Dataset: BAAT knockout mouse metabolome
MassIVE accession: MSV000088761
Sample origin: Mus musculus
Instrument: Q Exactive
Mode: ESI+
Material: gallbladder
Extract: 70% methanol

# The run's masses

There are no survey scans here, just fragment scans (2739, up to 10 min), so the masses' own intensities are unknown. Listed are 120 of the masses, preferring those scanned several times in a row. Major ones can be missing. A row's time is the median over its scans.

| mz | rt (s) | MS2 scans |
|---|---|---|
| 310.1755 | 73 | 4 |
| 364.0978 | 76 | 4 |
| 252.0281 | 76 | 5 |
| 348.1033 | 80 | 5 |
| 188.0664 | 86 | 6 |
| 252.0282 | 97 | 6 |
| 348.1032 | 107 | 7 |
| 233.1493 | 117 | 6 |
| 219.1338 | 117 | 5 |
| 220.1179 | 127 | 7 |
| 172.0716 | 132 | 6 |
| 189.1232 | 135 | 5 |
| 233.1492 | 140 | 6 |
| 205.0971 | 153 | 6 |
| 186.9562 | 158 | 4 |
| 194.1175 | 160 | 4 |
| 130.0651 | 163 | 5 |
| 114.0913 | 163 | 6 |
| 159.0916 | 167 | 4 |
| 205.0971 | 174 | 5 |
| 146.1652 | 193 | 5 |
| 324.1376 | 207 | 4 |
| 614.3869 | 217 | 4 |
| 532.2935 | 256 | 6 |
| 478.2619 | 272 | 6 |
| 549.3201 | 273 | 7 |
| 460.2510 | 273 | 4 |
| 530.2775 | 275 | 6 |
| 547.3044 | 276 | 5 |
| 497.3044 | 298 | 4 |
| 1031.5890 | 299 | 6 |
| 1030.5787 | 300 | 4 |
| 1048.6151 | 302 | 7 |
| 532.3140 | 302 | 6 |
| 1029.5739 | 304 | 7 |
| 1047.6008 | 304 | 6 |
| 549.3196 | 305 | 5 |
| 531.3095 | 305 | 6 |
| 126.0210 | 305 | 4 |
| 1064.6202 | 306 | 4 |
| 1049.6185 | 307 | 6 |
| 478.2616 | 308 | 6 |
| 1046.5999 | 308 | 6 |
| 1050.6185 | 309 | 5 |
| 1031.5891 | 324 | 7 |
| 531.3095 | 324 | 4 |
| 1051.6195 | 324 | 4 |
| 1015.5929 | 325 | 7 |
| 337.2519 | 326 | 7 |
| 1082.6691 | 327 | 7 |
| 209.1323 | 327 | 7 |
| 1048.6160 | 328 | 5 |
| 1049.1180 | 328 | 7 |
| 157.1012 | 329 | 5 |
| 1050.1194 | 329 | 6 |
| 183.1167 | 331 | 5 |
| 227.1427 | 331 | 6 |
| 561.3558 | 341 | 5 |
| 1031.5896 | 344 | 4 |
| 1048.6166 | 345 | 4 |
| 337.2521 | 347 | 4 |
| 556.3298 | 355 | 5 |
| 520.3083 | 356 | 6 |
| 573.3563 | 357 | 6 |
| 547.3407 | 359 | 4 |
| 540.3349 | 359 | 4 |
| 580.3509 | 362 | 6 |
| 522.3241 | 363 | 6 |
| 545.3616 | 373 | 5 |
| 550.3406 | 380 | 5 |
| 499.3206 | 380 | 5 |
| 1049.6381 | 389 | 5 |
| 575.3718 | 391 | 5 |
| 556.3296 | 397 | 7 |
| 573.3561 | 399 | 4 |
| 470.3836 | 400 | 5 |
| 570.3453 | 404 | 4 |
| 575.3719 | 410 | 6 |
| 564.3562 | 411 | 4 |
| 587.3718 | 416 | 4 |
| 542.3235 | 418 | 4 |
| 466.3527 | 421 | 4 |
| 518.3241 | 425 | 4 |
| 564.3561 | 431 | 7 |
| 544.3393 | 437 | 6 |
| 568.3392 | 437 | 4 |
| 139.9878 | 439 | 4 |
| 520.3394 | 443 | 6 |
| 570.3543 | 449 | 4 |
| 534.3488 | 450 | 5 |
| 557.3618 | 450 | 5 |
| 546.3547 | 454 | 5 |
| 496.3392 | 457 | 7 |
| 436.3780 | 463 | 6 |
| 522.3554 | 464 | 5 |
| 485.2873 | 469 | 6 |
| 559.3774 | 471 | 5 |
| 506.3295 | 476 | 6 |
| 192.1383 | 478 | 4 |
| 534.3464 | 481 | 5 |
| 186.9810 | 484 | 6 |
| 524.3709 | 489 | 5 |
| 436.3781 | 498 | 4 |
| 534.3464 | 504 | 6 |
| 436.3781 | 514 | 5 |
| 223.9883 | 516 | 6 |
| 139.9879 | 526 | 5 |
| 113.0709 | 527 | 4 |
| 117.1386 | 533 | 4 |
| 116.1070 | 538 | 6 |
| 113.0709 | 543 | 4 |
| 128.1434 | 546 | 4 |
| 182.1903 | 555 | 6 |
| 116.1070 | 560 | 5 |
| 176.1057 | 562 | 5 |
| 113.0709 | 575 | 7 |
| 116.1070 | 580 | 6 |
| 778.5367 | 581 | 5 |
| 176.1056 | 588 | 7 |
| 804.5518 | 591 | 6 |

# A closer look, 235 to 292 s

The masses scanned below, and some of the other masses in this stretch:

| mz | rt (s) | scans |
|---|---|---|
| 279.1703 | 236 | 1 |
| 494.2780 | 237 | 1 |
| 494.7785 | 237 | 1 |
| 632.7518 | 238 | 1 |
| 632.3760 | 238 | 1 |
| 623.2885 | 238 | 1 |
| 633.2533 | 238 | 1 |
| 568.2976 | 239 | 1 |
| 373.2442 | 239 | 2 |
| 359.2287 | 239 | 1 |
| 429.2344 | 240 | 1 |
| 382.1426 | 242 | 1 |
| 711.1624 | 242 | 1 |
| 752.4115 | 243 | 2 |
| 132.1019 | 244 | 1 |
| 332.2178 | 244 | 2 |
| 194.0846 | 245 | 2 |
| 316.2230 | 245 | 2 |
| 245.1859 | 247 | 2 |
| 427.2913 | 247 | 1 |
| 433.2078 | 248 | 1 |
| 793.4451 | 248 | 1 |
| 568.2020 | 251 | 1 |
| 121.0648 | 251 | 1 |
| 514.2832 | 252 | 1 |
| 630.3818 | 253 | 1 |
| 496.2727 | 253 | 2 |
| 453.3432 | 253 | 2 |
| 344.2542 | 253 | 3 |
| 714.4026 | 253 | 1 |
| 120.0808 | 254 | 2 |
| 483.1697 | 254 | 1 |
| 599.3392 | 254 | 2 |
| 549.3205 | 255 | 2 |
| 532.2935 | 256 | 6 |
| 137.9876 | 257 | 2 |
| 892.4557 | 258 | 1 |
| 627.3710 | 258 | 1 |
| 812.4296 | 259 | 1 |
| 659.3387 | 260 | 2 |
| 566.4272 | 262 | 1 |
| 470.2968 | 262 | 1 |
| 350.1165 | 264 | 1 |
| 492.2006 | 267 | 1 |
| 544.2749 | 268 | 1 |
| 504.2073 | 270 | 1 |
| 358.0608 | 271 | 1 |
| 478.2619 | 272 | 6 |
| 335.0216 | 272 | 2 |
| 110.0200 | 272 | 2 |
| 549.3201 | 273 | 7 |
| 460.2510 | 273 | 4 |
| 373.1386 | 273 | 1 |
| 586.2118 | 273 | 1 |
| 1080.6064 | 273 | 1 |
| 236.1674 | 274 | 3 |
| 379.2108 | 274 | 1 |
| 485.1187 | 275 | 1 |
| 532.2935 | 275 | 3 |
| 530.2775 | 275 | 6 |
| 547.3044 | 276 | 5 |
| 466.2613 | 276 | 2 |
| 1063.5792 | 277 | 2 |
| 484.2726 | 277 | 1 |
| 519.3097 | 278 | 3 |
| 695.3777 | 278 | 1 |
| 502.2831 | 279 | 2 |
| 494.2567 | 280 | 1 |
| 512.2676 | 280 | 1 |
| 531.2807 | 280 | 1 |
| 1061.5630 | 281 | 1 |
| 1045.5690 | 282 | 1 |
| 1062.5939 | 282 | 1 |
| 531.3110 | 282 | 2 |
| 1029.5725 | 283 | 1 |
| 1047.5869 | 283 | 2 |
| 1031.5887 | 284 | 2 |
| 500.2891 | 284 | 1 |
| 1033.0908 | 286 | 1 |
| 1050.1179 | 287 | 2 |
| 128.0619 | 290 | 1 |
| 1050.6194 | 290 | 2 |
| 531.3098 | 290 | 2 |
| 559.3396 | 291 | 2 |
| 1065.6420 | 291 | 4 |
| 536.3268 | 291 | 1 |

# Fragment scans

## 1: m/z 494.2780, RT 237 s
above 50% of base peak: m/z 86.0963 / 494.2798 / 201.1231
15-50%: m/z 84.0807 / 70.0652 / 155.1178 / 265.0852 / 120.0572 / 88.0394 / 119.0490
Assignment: Low-mass fragments fit 155.1178 C8H15N2O+, 88.0394 C3H6NO2+, 86.0963 C5H12N+, 84.0807 C5H10N+, 70.0652 C4H8N+. Commonly read as 86.0963 (leucine or isoleucine immonium), 84.0807 (lysine or pipecolate immonium), 70.0652 (proline immonium), though other structures fit.

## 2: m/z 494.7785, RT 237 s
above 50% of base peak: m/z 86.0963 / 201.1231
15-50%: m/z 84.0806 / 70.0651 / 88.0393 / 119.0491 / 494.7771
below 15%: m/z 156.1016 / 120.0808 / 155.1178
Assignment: Low-mass fragments fit 156.1016 C8H14NO2+, 155.1178 C8H15N2O+, 120.0808 C8H10N+, 88.0393 C3H6NO2+, 86.0963 C5H12N+, 84.0806 C5H10N+, 70.0651 C4H8N+. Commonly read as 86.0963 (leucine or isoleucine immonium), 84.0806 (lysine or pipecolate immonium), 70.0651 (proline immonium), though other structures fit.

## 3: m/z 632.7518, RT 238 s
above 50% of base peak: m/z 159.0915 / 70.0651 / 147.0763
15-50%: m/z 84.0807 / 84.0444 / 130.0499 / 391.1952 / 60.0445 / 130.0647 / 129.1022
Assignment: Low-mass fragments fit 159.0915 C10H11N2+, 147.0763 C5H11N2O3+, 130.0647 C9H8N+, 130.0499 C5H8NO3+, 129.1022 C6H13N2O+, 84.0807 C5H10N+, 84.0444 C4H6NO+, 70.0651 C4H8N+, 60.0445 C2H6NO+. Commonly read as 159.0915 (tryptophan immonium), 130.0647 (indole methylene), 84.0807 (lysine or pipecolate immonium), though other structures fit.

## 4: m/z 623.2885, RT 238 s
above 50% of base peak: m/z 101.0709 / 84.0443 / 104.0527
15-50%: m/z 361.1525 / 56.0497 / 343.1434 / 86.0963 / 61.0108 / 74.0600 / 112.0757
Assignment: Ion C25H47N6O8S2+, likely [M+H]+ of C25H46N6O8S2; structure open. Confidence 0.97.
Assigned peaks:
56.0497 C3H6N+
61.0108 C2H5S+
74.0600 C3H8NO+
84.0443 C4H6NO+
86.0963 C5H12N+
101.0709 C4H9N2O+
104.0527 C4H10NS+
112.0757 C6H10NO+
343.1434 C14H23N4O4S+
361.1525 C14H25N4O5S+
Candidates for C25H46N6O8S2 [M+H]+, with the chance of each:
CSCCC(N)C(=O)NC(C(=O)NC(CCC(N)=O)C(=O)NC(CC(C)C)C(=O)NC(CCSC)C(=O)O)C(C)O (in silico): 0.07
CCC(C)C(NC(=O)C(CCC(N)=O)NC(=O)C(NC(=O)C(N)CCSC)C(C)O)C(=O)NC(CCSC)C(=O)O (in silico): 0.05
none of these: 0.88

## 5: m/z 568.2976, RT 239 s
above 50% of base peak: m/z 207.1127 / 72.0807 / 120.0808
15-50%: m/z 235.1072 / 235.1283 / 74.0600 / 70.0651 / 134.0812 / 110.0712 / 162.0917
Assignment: Ion formula probably C26H42N5O9+. Another ion of the same compound would help confirm this. Confidence 0.66.
Assigned peaks:
70.0651 C4H8N+
72.0807 C4H10N+
74.0600 C3H8NO+
110.0712 C5H8N3+
120.0808 C8H10N+
134.0812 C5H12NO3+
162.0917 C10H12NO+
207.1127 C11H15N2O2+
235.1072 C12H15N2O3+
235.1283 C9H19N2O5+

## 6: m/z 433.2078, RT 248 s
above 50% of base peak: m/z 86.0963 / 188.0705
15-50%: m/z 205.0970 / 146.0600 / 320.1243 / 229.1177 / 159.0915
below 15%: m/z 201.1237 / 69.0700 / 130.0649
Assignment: [M+H]+ of C21H28N4O6; a weak lead is CCC(C)C(N)C(=O)NC(CC(=O)O)C(=O)NC(Cc1c[nH]c2ccccc12)C(=O)O or something close to it. Confidence 0.62. Likely class: Polypeptides.
Assigned peaks:
69.0700 C5H9+
86.0963 C5H12N+
130.0649 C9H8N+
146.0600 C9H8NO+
159.0915 C10H11N2+
188.0705 C11H10NO2+
201.1237 C9H17N2O3+
205.0970 C11H13N2O2+
229.1177 C10H17N2O4+
320.1243 C15H18N3O5+

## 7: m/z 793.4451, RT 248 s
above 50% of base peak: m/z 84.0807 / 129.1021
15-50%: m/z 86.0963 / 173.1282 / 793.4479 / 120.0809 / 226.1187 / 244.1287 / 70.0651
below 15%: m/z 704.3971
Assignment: Ion C37H61N8O11+, likely [M+H]+ of C37H60N8O11; structure open. Confidence 0.95.
Assigned peaks:
70.0651 C4H8N+
84.0807 C5H10N+
86.0963 C5H12N+
120.0809 C8H10N+
129.1021 C6H13N2O+
173.1282 C8H17N2O2+
226.1187 C10H16N3O3+
244.1287 C10H18N3O4+
704.3971 C34H54N7O9+ (loss of C3H7NO2)
793.4479 C37H61N8O11+ precursor

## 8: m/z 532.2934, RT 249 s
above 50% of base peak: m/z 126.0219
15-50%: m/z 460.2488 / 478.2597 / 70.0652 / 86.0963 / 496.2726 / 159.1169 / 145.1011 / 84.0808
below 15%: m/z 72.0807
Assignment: Ion C26H46NO8S+, likely [M+H]+ of C26H45NO8S; structure open. Confidence 0.96. Likely class: Steroids and steroid derivatives.
Assigned peaks:
70.0652 C4H8N+
72.0807 C4H10N+
84.0808 C5H10N+
86.0963 C5H12N+
126.0219 C2H8NO3S+
145.1011 C11H13+
159.1169 C12H15+
460.2488 C23H40O7S+•
496.2726 C26H42NO6S+ (loss of 2 H2O)
Candidates for C26H45NO8S [M+H]+, with the chance of each:
CC(CCC(=O)NCCS(=O)(=O)O)C1CCC2(O)C3C(O)CC4CC(O)CC(O)C4(C)C3CCC12C: 0.13
CC(CC(O)C(=O)NCCS(=O)(=O)O)C1CC(O)C2C3C(O)CC4CC(O)CCC4(C)C3CCC12C: 0.05
CC(CCC(=O)NCCS(=O)(=O)O)C1CCC2C3C(O)C(O)C4CC(O)CCC4(C)C3CCC12CO (in silico): 0.05
none of these: 0.77

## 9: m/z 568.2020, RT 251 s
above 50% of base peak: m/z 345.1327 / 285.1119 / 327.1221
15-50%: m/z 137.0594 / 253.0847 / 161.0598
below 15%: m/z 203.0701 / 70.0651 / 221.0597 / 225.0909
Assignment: Ion C26H34NO13+, likely [M+NH4]+ of C26H30O13; structure open. Confidence 0.97.
Assigned peaks:
137.0594 C8H9O2+
161.0598 C10H9O2+
203.0701 C12H11O3+
221.0597 C15H9O2+
225.0909 C15H13O2+
285.1119 C17H17O4+
327.1221 C19H19O5+
345.1327 C19H21O6+

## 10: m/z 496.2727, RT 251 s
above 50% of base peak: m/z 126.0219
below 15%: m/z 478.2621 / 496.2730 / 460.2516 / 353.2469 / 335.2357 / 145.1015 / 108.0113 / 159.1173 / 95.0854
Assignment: Ion formula C26H42NO6S+; adduct and structure open. Confidence 1.00. Likely class: Steroids and steroid derivatives.
Assigned peaks:
95.0854 C7H11+
108.0113 C2H6NO2S+
126.0219 C2H8NO3S+
145.1015 C11H13+
159.1173 C12H15+
335.2357 C24H31O+
353.2469 C24H33O2+
460.2516 C26H38NO4S+ (loss of 2 H2O)
478.2621 C26H40NO5S+ (loss of H2O)
496.2730 C26H42NO6S+ precursor

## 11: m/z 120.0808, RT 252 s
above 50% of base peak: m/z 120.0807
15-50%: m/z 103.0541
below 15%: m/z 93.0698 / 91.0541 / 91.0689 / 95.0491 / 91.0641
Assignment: Ion formula C8H10N+; adduct and structure open. May be an in-source fragment. Confidence 1.00.
Assigned peaks:
91.0541 C7H7+ (loss of CH3N)
93.0698 C7H9+ (loss of HCN)
103.0541 C8H7+ (loss of NH3)
120.0807 C8H10N+ precursor

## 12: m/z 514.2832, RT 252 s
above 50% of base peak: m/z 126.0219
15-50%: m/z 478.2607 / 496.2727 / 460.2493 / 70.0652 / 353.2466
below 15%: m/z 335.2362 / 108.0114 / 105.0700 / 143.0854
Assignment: Ion C26H44NO7S+, likely [M+H]+ of C26H43NO7S; structure open. Confidence 0.92. Likely class: Steroids and steroid derivatives.
Assigned peaks:
70.0652 C4H8N+
105.0700 C8H9+
108.0114 C2H6NO2S+
126.0219 C2H8NO3S+
143.0854 C11H11+
335.2362 C24H31O+
353.2466 C24H33O2+
460.2493 C23H40O7S+•
478.2607 C26H40NO5S+ (loss of 2 H2O)
496.2727 C26H42NO6S+ (loss of H2O)
Candidates for C26H43NO7S [M+H]+, with the chance of each:
7-oxo-taurodeoxycholate, CC(CCC(=O)NCCS(=O)(=O)O)C1CCC2C3C(=O)CC4CC(O)CCC4(C)C3CC(O)C12C: 0.07
CC(CCC(=O)NCCS(=O)(=O)O)C1CCC2C3C(=O)C(O)C4CC(O)CCC4(C)C3CCC12C (in silico): 0.06
none of these: 0.87

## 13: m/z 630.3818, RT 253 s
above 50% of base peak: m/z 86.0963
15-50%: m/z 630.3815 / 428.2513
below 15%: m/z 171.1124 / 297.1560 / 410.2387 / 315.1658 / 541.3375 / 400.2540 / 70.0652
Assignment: Ion C28H52N7O9+, likely [M+H]+ of C28H51N7O9; structure open. Confidence 0.98. Likely class: Polypeptides.
Assigned peaks:
70.0652 C4H8N+
86.0963 C5H12N+
171.1124 C8H15N2O2+
297.1560 C13H21N4O4+
630.3815 C28H52N7O9+ precursor

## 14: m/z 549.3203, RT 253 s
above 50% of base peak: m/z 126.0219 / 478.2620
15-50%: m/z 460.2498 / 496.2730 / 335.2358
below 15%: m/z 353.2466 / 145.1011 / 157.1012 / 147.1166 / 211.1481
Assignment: Appears at about the same time as scan 8, and together they fit one molecule, C26H45NO8S, as [M+H]+ there and [M+NH4]+ here. That would make the ion C26H49N2O8S+.
Assigned peaks:
126.0219 C2H8NO3S+
145.1011 C11H13+
147.1166 C11H15+
157.1012 C12H13+
211.1481 C16H19+
460.2498 C26H38NO4S+
478.2620 C26H40NO5S+
496.2730 C26H42NO6S+ (loss of 2 H2O + NH3)
Candidates for C26H45NO8S [M+NH4]+, with the chance of each:
CC(CCC(=O)NCCS(=O)(=O)O)C1CCC2(O)C3C(O)CC4CC(O)CC(O)C4(C)C3CCC12C: 0.07
CC(CCC(=O)NCCS(=O)(=O)O)C1CCC2C3C(O)CC4C(O)C(O)CCC4(C)C3CC(O)C12C: 0.04
none of these: 0.89

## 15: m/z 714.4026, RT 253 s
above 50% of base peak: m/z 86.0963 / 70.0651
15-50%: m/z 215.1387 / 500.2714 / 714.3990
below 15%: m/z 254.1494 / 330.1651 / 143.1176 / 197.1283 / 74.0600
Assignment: Ion formula probably C32H56N7O11+. Another ion of the same compound would help confirm this. Confidence 0.66.
Assigned peaks:
70.0651 C4H8N+
74.0600 C3H8NO+
86.0963 C5H12N+
143.1176 C7H15N2O+
197.1283 C10H17N2O2+
215.1387 C10H19N2O3+
254.1494 C12H20N3O3+
330.1651 C14H24N3O6+
500.2714 C22H38N5O8+
714.3990 C32H56N7O11+ precursor

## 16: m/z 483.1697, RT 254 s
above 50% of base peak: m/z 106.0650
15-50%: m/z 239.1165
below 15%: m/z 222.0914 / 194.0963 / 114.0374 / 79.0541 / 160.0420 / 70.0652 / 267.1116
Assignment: Low-mass fragments fit 106.0650 C7H8N+, 79.0541 C6H7+. Candidate ion formulas, none certain: C24H27N4O5S+ 0.08.

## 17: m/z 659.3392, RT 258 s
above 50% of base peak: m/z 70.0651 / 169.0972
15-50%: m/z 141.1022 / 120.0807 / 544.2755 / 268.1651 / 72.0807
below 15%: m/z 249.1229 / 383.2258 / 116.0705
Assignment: Ion C32H47N6O9+, likely [M+H]+ of C32H46N6O9; structure open. Confidence 0.91.
Assigned peaks:
70.0651 C4H8N+
72.0807 C4H10N+
116.0705 C5H10NO2+
120.0807 C8H10N+
141.1022 C7H13N2O+
169.0972 C8H13N2O2+
249.1229 C13H17N2O3+
268.1651 C13H22N3O3+
544.2755 C27H38N5O7+

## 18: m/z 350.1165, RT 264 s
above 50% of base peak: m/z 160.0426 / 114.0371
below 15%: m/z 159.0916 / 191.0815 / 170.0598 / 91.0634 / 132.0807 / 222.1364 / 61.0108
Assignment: Ion C16H20N3O4S+, likely [M+H]+ of C16H19N3O4S; structure open. Confidence 0.97.
Assigned peaks:
61.0108 C2H5S+
114.0371 C5H8NS+
132.0807 C9H10N+
159.0916 C10H11N2+
160.0426 C6H10NO2S+
191.0815 C10H11N2O2+

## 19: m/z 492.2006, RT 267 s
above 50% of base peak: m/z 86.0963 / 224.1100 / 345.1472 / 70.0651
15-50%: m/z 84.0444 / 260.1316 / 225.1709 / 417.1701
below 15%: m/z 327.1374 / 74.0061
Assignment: Low-mass fragments fit 86.0963 C5H12N+, 84.0444 C4H6NO+, 70.0651 C4H8N+. Commonly read as 86.0963 (leucine or isoleucine immonium), 84.0444 (glutamate or glutamine fragment), 70.0651 (proline immonium), though other structures fit.

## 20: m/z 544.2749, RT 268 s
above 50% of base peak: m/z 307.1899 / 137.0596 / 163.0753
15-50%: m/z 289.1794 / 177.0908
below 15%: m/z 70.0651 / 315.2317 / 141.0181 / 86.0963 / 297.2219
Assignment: Ion formula probably C26H42NO11+. Confidence 0.89.
Assigned peaks:
137.0596 C8H9O2+
141.0181 C6H5O4+
163.0753 C10H11O2+
177.0908 C11H13O2+
289.1794 C18H25O3+
297.2219 C21H29O+
307.1899 C18H27O4+
315.2317 C21H31O2+

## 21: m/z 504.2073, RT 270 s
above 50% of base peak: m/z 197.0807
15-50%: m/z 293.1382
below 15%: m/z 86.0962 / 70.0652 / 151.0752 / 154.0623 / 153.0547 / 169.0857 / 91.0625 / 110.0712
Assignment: Ion C22H34NO12+, likely [M+NH4]+ of C22H30O12; structure open. Confidence 0.92.
Assigned peaks:
151.0752 C9H11O2+
153.0547 C8H9O3+
169.0857 C9H13O3+
197.0807 C10H13O4+
293.1382 C16H21O5+

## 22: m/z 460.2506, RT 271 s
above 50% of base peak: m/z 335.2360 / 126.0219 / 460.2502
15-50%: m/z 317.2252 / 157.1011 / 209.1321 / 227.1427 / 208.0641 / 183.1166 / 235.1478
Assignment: Ion formula probably C26H38NO4S+. Confidence 0.53.
Assigned peaks:
126.0219 C2H8NO3S+
157.1011 C12H13+
183.1166 C14H15+
208.0641 C7H14NO4S+
209.1321 C16H17+
227.1427 C16H19O+
235.1478 C18H19+
317.2252 C24H29+
335.2360 C24H31O+
460.2502 C26H38NO4S+ precursor

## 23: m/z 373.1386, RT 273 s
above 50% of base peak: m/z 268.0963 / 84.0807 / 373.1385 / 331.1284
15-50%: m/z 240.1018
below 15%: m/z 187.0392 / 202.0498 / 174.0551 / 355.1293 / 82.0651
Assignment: Ion formula probably C19H21N2O6+. Confidence 0.69.
Assigned peaks:
82.0651 C5H8N+
84.0807 C5H10N+
174.0551 C10H8NO2+
187.0392 C11H7O3+
202.0498 C11H8NO3+
240.1018 C15H14NO2+
268.0963 C16H14NO3+
331.1284 C17H19N2O5+ (loss of C2H2O)
355.1293 C19H19N2O5+ (loss of H2O)
373.1385 C19H21N2O6+ precursor

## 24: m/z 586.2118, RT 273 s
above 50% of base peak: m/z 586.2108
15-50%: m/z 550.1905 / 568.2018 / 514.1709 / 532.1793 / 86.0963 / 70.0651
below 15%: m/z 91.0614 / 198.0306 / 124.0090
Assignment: Precursor loses H2O to 568.2018, 2 H2O to 550.1905, 3 H2O to 532.1793. Candidate ion formulas, none certain: C26H36NO14+ 0.89. Assuming C26H36NO14+: peaks explained: 568.2018 C26H34NO13+, 550.1905 C26H32NO12+, 532.1793 C26H30NO11+, 514.1709 C26H28NO10+, 86.0963 C5H12N+, 70.0651 C4H8N+.

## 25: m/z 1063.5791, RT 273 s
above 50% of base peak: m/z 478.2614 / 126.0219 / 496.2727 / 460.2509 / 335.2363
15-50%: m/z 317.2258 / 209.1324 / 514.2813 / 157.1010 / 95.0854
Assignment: Ion formula C52H91N2O16S2+; adduct and structure open. Confidence 0.93. Likely class: Steroids and steroid derivatives.
Assigned peaks:
95.0854 C7H11+
126.0219 C2H8NO3S+
157.1010 C12H13+
460.2509 C26H38NO4S+
478.2614 C26H40NO5S+
496.2727 C26H42NO6S+

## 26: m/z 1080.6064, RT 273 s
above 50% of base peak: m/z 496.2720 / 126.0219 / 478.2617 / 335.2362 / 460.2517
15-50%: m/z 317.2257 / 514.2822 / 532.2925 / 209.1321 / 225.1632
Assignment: Ion C52H94N3O16S2+, likely [2M+NH4]+ of C26H45NO8S; structure open. Confidence 0.91. Likely class: Steroids and steroid derivatives. Another ion of the same compound would help confirm this.
Assigned peaks:
126.0219 C2H8NO3S+
225.1632 C17H21+
496.2720 C26H42NO6S+

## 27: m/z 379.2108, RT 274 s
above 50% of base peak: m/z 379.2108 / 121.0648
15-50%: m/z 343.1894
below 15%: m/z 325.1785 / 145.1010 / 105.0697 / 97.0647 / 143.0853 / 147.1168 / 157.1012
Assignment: Ion C21H31O6+, likely [M+H]+ of C21H30O6; structure open. Confidence 0.97. Likely class: Steroids and steroid derivatives.
Assigned peaks:
97.0647 C6H9O+
105.0697 C8H9+
121.0648 C8H9O+
143.0853 C11H11+
145.1010 C11H13+
147.1168 C11H15+
157.1012 C12H13+
325.1785 C21H25O3+ (loss of 3 H2O)
343.1894 C21H27O4+ (loss of 2 H2O)
379.2108 C21H31O6+ precursor
Candidates for C21H30O6 [M+H]+, with the chance of each:
CC12CCC(=O)C=C1CCC1C2C(O)CC2(C)C1CCC2(O)C(=O)C(O)O: 0.14
18-hydroxycortisol, CC12CCC(=O)C=C1CCC1C2C(O)CC2(CO)C1CCC2(O)C(=O)CO: 0.08
CC12CCC(=O)C=C1CC(O)C1C2C(O)CC2(C)C1CCC2(O)C(=O)CO: 0.05
CC12CCC(=O)C=C1CCC1C2C(O)CC23COC(O)(CO)C2(O)CCC13: 0.05
CC12CCC(=O)C=C1CCC1C2C(O)CC2(C)C(O)(C(=O)CO)CCC12O: 0.04
none of these: 0.64

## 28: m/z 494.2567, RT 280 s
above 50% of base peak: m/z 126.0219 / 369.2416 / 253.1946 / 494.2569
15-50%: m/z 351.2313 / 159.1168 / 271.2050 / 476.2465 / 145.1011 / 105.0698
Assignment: Ion formula C26H40NO6S+; adduct and structure open. Confidence 0.97.
Assigned peaks:
105.0698 C8H9+
126.0219 C2H8NO3S+
145.1011 C11H13+
159.1168 C12H15+
253.1946 C19H25+
271.2050 C19H27O+
351.2313 C24H31O2+
369.2416 C24H33O3+
476.2465 C26H38NO5S+ (loss of H2O)
494.2569 C26H40NO6S+ precursor

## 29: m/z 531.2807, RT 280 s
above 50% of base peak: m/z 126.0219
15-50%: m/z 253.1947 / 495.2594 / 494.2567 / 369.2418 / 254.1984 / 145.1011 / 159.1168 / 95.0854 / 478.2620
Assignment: Ion C26H44NO8S+, likely [M+H]+ of C26H43NO8S; structure open. Confidence 0.80. Likely class: Steroids and steroid derivatives. What was isolated is the M+1 isotope of that ion.

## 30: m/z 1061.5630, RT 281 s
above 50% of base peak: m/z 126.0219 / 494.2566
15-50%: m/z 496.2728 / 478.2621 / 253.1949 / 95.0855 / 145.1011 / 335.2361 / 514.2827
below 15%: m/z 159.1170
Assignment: Low-mass fragments fit 159.1170 C12H15+, 145.1011 C11H13+, 95.0855 C7H11+.

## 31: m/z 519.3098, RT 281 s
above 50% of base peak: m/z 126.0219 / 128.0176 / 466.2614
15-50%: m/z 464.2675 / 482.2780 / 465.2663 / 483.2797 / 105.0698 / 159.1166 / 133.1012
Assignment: Ion C25H47N2O7S+, likely [M+NH4]+ of C25H43NO7S; structure open. This scan alone may not settle the call. Confidence 0.87.
Assigned peaks:
105.0698 C8H9+
126.0219 C2H8NO3S+
133.1012 C10H13+
159.1166 C12H15+
464.2675 C22H42NO7S+ (loss of C3H5N)
466.2614 C25H40NO5S+ (loss of 2 H2O + NH3)
Candidates for C25H43NO7S [M+NH4]+, with the chance of each:
CC(CC(=O)NCCS(=O)(=O)O)C1CCC2C3C(O)CC4CC(O)CCC4(C)C3CC(O)C12C: 0.26
none of these: 0.74

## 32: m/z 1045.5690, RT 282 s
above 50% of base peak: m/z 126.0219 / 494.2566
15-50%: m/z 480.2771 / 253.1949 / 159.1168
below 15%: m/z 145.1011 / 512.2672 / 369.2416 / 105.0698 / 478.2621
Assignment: Ion formula probably C52H89N2O15S2+. Another ion of the same compound would help confirm this. Confidence 0.86.
Assigned peaks:
105.0698 C8H9+
126.0219 C2H8NO3S+
145.1011 C11H13+
159.1168 C12H15+
253.1949 C19H25+
478.2621 C26H40NO5S+
480.2771 C26H42NO5S+
494.2566 C26H40NO6S+
512.2672 C26H42NO7S+

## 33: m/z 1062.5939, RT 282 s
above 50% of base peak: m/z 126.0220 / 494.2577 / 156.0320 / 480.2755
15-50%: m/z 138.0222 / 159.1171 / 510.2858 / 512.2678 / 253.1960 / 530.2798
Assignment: Low-mass fragments fit 159.1171 C12H15+.

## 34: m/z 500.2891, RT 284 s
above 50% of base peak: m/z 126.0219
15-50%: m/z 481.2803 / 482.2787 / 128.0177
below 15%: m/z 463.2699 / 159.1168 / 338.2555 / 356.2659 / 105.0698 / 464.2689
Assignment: Precursor loses H2O to 482.2787. Low-mass fragments fit 159.1168 C12H15+, 105.0698 C8H9+.

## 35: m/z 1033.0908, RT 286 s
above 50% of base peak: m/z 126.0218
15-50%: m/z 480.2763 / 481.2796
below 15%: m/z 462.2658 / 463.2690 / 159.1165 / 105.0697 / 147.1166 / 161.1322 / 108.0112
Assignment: Low-mass fragments fit 161.1322 C12H17+, 159.1165 C12H15+, 147.1166 C11H15+, 105.0697 C8H9+.

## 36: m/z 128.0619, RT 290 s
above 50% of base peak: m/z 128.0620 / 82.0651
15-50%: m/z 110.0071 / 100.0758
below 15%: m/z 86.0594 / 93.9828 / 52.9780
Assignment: Unknown.

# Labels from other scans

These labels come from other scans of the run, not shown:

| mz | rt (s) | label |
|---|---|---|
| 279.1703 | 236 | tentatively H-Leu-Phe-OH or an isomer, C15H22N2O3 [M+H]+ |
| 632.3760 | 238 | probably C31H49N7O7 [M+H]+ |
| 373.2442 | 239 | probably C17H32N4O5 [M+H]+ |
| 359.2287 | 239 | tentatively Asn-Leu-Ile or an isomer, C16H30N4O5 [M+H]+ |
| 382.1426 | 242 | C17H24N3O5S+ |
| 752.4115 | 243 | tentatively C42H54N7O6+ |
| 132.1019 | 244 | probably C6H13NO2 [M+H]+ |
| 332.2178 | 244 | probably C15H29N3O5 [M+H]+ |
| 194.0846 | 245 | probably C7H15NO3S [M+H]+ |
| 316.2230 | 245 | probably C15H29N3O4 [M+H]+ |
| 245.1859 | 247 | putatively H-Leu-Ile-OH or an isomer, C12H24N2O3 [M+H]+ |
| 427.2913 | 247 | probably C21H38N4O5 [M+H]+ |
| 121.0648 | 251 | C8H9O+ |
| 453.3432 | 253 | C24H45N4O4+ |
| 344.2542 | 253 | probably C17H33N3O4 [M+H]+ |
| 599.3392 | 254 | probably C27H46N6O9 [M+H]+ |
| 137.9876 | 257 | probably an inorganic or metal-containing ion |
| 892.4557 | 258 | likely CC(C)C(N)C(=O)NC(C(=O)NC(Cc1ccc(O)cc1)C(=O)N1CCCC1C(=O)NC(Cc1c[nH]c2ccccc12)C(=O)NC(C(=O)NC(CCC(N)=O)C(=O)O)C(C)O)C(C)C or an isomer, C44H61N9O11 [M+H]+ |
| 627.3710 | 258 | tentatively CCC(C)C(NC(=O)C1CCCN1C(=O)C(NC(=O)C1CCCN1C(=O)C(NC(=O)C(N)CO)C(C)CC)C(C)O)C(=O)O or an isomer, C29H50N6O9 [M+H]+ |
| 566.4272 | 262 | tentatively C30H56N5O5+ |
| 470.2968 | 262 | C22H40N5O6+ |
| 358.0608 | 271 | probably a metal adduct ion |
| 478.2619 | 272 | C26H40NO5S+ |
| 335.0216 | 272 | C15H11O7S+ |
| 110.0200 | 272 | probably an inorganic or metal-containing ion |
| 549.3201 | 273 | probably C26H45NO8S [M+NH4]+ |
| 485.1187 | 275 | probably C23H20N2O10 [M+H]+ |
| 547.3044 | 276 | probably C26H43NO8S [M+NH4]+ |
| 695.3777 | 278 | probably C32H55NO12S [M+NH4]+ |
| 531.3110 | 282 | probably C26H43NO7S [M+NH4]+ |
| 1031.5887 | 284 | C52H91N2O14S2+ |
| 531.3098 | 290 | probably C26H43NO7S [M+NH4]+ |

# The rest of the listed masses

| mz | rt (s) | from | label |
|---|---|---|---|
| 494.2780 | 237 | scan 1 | no label |
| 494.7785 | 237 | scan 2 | no label |
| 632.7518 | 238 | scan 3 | no label |
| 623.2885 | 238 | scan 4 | probably C25H46N6O8S2 [M+H]+ |
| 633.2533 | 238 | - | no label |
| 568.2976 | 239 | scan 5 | tentatively C26H42N5O9+ |
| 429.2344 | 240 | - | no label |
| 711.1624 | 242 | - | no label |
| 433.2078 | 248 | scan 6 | tentatively CCC(C)C(N)C(=O)NC(CC(=O)O)C(=O)NC(Cc1c[nH]c2ccccc12)C(=O)O or an isomer, C21H28N4O6 [M+H]+ |
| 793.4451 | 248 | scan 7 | probably C37H60N8O11 [M+H]+ |
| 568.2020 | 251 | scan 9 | probably C26H30O13 [M+NH4]+ |
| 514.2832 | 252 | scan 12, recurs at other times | probably C26H43NO7S [M+H]+ (perhaps background, or a peak's tail) |
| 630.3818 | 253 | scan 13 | probably C28H51N7O9 [M+H]+ |
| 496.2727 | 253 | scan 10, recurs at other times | C26H42NO6S+ (perhaps background, or a peak's tail) |
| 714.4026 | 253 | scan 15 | tentatively C32H56N7O11+ |
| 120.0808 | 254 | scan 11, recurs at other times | C8H10N+ (perhaps background, or a peak's tail) |
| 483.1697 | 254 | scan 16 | no label |
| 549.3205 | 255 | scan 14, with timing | probably [M+NH4]+ of the molecule that gives 532.2935 (C26H45NO8S) |
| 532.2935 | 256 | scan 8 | probably C26H45NO8S [M+H]+ |
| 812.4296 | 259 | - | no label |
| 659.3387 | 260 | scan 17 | probably C32H46N6O9 [M+H]+ |
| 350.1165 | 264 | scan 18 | probably C16H19N3O4S [M+H]+ |
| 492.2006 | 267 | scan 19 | no label |
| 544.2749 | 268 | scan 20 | tentatively C26H42NO11+ |
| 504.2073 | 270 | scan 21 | probably C22H30O12 [M+NH4]+ |
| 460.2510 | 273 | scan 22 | tentatively C26H38NO4S+ |
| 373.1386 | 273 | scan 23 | tentatively C19H21N2O6+ |
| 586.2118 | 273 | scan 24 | no label |
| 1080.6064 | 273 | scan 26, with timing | probably [2M+NH4]+ of the molecule that gives 549.3201 (C26H45NO8S) |
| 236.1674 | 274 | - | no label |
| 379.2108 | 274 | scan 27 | probably C21H30O6 [M+H]+ |
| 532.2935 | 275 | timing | probably [M+H]+ of the molecule that gives 549.3201 (C26H45NO8S) |
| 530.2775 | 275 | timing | probably [M+H]+ of the molecule that gives 547.3044 (C26H43NO8S) |
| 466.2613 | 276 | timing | probably [M+H-2H2O]+ of the molecule that gives 519.3097 (C25H43NO7S) |
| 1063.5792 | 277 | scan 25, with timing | probably [2M+H]+ of the molecule that gives 549.3201 (C26H45NO8S) |
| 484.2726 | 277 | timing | probably [M+H-H2O]+ of the molecule that gives 519.3097 (C25H43NO7S) |
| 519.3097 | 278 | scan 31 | probably C25H43NO7S [M+NH4]+ |
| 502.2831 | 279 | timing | probably [M+H]+ of the molecule that gives 519.3097 (C25H43NO7S) |
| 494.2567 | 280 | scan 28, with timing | probably [M+H-2H2O]+ of the molecule that gives 547.3044 (C26H43NO8S) |
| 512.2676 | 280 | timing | probably [M+H-H2O]+ of the molecule that gives 547.3044 (C26H43NO8S) |
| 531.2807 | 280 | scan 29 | perhaps an isotope peak of C26H44NO8S+ |
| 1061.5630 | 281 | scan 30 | no label |
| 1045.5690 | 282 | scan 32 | tentatively C52H89N2O15S2+ |
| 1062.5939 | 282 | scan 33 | no label |
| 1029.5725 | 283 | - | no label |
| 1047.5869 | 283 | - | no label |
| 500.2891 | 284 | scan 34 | no label |
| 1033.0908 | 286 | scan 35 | no label |
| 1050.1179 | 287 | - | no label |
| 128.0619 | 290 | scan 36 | no label |
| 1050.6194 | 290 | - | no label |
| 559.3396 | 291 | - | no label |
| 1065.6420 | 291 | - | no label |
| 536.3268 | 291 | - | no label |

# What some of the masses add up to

- At 256 s, 2 masses probably come from one molecule, C26H45NO8S: 532.2935 [M+H]+ and 549.3205 [M+NH4]+.
- At 273 s, 4 masses probably come from one molecule, C26H45NO8S: 549.3201 [M+NH4]+, 532.2935 [M+H]+, 1063.5792 [2M+H]+ and 1080.6064 [2M+NH4]+.
- At 276 s, 4 masses probably come from one molecule, C26H43NO8S: 547.3044 [M+NH4]+, 530.2775 [M+H]+, 512.2676 [M+H-H2O]+ and 494.2567 [M+H-2H2O]+.
- At 278 s, 4 masses probably come from one molecule, C25H43NO7S: 519.3097 [M+NH4]+, 502.2831 [M+H]+, 484.2726 [M+H-H2O]+ and 466.2613 [M+H-2H2O]+.